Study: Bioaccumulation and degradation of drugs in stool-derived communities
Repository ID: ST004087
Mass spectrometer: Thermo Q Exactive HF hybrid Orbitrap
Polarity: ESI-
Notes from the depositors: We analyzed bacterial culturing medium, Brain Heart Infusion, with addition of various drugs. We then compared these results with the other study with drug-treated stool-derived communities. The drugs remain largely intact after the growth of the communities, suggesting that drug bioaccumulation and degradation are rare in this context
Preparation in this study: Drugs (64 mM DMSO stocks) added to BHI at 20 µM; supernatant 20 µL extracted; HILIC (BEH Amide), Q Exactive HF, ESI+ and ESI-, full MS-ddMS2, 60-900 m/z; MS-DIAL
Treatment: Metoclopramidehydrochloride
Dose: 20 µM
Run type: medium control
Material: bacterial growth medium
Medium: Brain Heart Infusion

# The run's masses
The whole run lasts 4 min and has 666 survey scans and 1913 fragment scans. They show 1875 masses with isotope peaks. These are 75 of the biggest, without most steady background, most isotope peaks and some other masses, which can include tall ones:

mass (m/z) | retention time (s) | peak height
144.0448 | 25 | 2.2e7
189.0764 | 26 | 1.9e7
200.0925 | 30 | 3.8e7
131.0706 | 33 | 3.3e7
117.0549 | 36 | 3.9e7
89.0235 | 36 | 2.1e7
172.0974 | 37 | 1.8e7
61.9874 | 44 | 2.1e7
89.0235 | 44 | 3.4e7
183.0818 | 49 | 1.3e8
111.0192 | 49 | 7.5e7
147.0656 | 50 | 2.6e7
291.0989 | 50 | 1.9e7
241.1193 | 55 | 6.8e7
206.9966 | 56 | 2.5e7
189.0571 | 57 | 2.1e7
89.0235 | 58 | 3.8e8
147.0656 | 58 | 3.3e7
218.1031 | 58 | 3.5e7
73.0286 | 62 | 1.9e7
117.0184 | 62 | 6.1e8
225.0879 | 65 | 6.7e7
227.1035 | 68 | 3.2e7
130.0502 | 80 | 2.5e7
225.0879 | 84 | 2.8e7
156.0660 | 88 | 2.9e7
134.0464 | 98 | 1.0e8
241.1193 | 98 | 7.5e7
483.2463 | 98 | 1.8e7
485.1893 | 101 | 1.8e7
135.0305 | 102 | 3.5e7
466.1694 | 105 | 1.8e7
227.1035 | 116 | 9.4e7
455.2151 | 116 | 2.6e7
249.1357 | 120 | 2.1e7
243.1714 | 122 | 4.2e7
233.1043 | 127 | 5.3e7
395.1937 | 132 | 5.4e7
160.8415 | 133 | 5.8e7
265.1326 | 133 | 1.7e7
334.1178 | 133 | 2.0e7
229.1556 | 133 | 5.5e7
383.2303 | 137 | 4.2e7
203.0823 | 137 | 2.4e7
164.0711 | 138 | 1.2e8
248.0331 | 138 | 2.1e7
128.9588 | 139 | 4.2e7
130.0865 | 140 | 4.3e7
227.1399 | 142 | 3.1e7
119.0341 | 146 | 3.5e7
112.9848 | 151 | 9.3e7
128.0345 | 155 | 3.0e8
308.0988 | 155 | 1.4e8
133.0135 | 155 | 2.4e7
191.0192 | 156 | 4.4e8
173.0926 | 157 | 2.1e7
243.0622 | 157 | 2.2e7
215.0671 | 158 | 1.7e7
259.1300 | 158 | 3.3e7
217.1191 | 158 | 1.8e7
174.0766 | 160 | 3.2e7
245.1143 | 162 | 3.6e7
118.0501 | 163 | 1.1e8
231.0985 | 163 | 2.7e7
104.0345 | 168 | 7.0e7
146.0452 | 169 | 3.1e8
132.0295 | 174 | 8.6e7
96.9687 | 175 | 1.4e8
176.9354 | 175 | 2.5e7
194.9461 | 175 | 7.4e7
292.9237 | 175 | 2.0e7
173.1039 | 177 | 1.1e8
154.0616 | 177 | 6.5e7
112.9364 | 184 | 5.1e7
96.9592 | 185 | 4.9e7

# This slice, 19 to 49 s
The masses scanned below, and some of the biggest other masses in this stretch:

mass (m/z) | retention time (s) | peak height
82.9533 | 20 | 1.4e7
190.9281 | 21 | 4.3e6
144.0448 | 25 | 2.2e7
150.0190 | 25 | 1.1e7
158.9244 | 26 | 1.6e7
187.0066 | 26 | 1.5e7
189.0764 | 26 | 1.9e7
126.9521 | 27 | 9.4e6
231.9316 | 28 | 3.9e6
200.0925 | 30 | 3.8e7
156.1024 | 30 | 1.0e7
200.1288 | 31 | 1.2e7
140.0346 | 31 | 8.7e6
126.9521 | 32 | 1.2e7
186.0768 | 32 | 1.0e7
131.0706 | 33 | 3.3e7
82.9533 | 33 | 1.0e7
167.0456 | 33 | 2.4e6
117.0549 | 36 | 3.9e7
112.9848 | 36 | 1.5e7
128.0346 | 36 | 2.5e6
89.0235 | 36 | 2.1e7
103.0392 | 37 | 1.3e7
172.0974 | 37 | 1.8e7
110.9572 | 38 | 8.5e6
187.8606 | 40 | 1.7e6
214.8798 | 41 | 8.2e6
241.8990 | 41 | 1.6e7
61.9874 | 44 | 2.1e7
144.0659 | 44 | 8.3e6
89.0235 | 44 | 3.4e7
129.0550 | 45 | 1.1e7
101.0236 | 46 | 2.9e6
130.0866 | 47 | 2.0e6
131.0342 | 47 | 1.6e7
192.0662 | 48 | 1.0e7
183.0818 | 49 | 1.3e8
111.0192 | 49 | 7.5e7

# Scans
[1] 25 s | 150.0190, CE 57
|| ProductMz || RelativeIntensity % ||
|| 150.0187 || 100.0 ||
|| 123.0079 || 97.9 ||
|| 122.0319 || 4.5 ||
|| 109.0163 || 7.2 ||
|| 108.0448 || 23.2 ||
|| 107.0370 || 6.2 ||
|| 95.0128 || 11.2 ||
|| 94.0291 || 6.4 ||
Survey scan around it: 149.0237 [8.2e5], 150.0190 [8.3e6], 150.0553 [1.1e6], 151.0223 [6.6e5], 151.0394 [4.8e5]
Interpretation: Fragments: 95.0128 C5H3O2-, 94.0291 C5H4NO-. Ion formula probably C7H4NO3-. Confidence 0.52.
Chance of each structure for C7H5NO3 [M-H]-:
- 0.07 N-(3,6-dioxocyclohexa-1,4-dien-1-yl)formamide, O=CNC1=CC(=O)C=CC1=O
- 0.06 1,3-benzoxazole-4,7-diol, Oc1ccc(O)c2ocnc12
- 0.05 O=CNC1=CC(=O)C(=O)C=C1 (in silico)
- 0.03 1,3-benzoxazole-6,7-diol, Oc1ccc2ncoc2c1O
- 0.79 other

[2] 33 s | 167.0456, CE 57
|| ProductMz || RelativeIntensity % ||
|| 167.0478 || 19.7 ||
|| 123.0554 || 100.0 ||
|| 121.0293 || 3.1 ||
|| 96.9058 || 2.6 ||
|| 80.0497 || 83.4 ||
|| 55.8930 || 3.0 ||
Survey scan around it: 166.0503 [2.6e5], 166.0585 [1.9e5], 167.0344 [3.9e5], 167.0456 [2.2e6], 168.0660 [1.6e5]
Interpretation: Assigned ions: 123.0554 C6H7N2O-, 80.0497 C5H6N-. Likely formula C7H8N2O3 ([M-H]-, ion C7H7N2O3-). Confidence 0.98.

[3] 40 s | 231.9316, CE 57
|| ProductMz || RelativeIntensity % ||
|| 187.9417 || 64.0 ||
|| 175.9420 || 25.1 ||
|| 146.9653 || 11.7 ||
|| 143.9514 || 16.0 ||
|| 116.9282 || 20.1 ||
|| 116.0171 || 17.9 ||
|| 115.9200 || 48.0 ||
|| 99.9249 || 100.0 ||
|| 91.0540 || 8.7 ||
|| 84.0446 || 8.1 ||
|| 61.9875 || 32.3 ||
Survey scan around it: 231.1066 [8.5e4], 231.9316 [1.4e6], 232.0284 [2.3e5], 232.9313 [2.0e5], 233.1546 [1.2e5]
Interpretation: Reads as inorganic or metal-containing ion. Confidence 0.80.

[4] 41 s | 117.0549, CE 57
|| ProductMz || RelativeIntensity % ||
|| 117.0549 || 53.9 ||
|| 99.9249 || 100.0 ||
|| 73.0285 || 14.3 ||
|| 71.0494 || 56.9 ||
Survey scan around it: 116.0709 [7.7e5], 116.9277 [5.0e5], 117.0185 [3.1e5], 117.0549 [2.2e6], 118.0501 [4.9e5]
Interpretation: Neutral losses: CH2O2 to 71.0494. Peaks explained: 73.0285 C3H5O2-, 71.0494 C4H7O-. Composition C5H9O3-; not identified further.

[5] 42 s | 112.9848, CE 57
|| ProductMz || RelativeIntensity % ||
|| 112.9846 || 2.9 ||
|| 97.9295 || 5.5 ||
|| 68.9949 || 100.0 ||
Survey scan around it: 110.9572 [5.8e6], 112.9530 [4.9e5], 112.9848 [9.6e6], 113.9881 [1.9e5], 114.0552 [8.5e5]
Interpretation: Neutral losses: CO2 to 68.9949. [M-H]- of C2HF3O2, probably Trifluoroacetic acid, O=C(O)C(F)(F)F. Confidence 0.82.
Chance of each structure for C2HF3O2 [M-H]-:
- 0.82 Trifluoroacetic acid, O=C(O)C(F)(F)F
- 0.18 other

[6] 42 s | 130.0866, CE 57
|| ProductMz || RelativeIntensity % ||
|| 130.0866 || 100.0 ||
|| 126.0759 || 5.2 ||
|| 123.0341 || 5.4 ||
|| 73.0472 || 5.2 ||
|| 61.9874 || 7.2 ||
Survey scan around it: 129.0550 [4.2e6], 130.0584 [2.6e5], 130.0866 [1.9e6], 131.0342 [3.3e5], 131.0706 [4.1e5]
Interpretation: Ion formula probably C6H12NO2-.

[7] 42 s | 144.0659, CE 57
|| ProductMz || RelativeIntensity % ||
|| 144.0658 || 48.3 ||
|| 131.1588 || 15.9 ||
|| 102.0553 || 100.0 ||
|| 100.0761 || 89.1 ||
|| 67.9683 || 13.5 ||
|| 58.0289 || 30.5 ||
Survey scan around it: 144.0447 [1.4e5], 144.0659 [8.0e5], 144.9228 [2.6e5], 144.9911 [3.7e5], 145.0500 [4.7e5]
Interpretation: Neutral losses: C2H2O to 102.0553, CO2 to 100.0761. [M-H]- of C6H11NO3, probably 4-acetamidobutanoate, CC(=O)NCCCC(=O)O. Confidence 0.87.
Chance of each structure for C6H11NO3 [M-H]-:
- 0.87 4-acetamidobutanoate, CC(=O)NCCCC(=O)O
- 0.13 other

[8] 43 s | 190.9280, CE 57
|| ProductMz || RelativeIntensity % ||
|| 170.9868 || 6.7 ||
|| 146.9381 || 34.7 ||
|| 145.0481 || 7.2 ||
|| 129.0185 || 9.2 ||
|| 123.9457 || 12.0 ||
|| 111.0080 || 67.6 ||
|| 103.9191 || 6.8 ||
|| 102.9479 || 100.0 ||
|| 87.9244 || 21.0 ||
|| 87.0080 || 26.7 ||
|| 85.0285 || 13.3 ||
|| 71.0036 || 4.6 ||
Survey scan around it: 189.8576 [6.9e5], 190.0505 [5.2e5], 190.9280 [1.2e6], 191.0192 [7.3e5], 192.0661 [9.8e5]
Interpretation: Reads as inorganic or metal-containing ion. Confidence 0.80.

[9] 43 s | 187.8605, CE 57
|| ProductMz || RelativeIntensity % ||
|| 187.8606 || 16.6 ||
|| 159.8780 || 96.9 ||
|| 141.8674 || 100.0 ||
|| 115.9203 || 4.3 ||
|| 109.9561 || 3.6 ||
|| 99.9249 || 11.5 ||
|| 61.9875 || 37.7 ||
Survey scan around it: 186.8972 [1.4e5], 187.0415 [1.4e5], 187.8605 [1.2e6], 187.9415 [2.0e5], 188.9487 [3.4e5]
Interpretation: Reads as inorganic or metal-containing ion. Confidence 0.80.

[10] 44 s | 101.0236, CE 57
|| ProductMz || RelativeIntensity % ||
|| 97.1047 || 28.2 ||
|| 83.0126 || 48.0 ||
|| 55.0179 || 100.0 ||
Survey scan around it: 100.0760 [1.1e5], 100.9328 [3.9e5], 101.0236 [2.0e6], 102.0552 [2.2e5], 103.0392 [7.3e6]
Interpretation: Neutral losses: H2O to 83.0126, CH2O2 to 55.0179. Assigned product ions: 83.0126 C4H3O2-, 55.0179 C3H3O-. Ion formula probably C4H5O3-. Confidence 0.83.

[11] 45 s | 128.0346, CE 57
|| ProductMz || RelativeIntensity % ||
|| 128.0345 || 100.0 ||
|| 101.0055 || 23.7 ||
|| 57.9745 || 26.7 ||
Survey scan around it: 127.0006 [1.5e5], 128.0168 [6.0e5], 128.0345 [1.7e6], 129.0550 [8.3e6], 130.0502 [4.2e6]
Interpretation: Ion formula probably C5H6NO3-. A better scan would help confirm this.

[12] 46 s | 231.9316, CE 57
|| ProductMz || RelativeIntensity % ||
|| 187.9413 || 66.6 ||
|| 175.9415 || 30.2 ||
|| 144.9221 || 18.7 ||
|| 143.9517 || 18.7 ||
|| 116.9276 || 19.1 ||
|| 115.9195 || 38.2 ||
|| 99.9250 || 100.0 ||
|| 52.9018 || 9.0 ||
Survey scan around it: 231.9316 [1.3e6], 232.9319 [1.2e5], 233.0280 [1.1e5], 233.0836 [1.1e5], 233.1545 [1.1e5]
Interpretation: Reads as inorganic or metal-containing ion. Confidence 0.80.

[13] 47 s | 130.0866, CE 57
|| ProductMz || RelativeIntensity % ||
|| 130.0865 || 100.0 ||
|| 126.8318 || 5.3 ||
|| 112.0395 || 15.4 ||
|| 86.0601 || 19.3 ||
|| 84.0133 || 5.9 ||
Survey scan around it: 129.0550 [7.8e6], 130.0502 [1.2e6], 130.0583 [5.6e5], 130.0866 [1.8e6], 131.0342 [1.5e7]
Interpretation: Composition C6H12NO2-; not identified further. A better scan would help confirm this. The spectrum may be mixed.

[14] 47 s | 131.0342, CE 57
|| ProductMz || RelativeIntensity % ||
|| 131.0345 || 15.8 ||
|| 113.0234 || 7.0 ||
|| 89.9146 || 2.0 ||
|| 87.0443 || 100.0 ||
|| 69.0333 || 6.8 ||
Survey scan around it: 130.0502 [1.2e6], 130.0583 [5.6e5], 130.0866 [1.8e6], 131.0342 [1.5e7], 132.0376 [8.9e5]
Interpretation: Peaks explained: 113.0234 C5H5O3-, 87.0443 C4H7O2-, 69.0333 C4H5O-. Composition C5H7O4-; not identified further. Confidence 1.00.

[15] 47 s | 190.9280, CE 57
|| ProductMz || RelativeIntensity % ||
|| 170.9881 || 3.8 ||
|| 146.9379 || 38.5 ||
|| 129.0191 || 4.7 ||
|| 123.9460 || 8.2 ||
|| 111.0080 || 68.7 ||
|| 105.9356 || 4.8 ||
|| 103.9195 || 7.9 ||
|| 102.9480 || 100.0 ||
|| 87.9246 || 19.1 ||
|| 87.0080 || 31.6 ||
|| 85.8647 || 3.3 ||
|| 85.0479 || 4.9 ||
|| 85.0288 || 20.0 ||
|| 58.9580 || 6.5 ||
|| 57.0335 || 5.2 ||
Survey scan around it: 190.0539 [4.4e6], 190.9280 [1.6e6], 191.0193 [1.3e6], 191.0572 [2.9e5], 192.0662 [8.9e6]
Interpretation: Reads as inorganic or metal-containing ion. Confidence 0.80. The spectrum may be mixed.

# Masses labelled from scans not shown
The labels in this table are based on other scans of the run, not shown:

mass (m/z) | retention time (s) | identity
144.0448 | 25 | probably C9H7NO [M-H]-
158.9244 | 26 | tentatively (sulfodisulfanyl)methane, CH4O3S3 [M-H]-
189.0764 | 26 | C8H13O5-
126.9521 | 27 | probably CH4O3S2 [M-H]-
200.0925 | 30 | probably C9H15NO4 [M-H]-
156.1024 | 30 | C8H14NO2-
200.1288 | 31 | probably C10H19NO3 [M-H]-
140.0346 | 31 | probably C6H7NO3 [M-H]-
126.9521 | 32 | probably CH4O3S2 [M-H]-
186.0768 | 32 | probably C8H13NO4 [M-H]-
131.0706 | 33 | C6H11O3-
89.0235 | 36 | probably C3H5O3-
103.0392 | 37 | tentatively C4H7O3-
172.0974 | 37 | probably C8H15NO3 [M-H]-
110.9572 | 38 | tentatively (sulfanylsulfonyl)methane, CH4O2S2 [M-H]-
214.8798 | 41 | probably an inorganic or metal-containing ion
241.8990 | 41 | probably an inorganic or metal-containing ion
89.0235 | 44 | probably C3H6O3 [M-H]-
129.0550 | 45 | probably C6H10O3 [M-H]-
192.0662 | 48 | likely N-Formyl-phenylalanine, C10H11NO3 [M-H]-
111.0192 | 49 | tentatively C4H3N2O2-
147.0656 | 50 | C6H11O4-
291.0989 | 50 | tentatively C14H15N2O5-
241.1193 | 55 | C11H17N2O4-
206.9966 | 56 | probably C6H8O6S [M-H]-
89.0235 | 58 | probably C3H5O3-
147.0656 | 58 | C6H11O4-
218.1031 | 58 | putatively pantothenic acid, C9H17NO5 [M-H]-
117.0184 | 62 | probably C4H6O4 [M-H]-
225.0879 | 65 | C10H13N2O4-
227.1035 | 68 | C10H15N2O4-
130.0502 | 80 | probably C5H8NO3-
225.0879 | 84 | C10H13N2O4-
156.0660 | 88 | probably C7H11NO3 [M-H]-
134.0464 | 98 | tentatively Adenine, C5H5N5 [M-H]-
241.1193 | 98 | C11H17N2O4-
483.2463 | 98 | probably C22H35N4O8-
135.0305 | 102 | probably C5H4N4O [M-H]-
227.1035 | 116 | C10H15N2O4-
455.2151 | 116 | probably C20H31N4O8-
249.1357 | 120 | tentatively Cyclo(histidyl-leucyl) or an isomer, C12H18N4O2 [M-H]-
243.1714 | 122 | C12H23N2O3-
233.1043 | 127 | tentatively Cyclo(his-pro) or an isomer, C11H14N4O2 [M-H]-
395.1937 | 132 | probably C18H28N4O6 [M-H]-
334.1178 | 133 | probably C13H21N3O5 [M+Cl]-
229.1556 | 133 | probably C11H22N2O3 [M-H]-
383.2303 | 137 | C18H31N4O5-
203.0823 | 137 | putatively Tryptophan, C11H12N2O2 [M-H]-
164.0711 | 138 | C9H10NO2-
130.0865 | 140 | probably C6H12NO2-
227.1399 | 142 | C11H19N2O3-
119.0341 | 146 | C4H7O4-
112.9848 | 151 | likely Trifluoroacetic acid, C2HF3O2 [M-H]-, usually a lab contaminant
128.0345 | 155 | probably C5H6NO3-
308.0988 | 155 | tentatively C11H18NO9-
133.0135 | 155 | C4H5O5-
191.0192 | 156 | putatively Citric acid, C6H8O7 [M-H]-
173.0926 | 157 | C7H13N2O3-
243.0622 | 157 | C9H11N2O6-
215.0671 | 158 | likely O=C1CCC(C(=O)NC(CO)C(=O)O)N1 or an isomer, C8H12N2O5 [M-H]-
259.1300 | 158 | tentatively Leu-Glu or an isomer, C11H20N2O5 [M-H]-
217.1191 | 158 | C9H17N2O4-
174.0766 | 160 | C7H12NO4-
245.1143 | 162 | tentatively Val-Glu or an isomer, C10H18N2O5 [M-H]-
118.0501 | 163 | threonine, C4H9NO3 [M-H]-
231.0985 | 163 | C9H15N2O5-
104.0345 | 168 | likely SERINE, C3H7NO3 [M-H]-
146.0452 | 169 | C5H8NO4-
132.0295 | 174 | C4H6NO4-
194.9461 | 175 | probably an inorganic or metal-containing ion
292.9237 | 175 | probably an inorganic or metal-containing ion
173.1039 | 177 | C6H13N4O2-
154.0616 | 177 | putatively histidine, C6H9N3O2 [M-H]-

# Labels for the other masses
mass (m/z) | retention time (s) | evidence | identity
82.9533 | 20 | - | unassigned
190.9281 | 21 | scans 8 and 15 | probably an inorganic or metal-containing ion
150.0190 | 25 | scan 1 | tentatively C7H4NO3-
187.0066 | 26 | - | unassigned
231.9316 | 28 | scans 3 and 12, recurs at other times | probably an inorganic or metal-containing ion (perhaps background, or a peak's tail)
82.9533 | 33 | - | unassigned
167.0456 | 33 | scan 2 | probably C7H8N2O3 [M-H]-
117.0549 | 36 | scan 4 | probably C5H9O3-
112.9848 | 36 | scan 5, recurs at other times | likely Trifluoroacetic acid, C2HF3O2 [M-H]-, usually a lab contaminant (perhaps background, or a peak's tail)
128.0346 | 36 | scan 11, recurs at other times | tentatively C5H6NO3- (perhaps background, or a peak's tail)
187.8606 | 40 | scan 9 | probably an inorganic or metal-containing ion
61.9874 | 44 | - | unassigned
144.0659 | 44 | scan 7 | likely 4-acetamidobutanoate, C6H11NO3 [M-H]-
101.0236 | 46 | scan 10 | tentatively C4H5O3-
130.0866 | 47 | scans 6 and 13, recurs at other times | tentatively C6H12NO2- (perhaps background, or a peak's tail)
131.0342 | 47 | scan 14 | C5H7O4-
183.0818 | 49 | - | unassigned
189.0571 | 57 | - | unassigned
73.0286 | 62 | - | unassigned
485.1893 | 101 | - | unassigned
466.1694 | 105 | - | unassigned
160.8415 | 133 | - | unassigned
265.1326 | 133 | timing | probably [M+Cl]- of the molecule that gives 229.1556 (C11H22N2O3)
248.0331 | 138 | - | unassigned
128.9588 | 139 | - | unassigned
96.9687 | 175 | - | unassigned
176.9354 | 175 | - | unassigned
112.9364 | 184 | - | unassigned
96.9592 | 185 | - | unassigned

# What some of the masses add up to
- At 133 s, 2 masses probably come from one molecule, C11H22N2O3: 229.1556 [M-H]- and 265.1326 [M+Cl]-.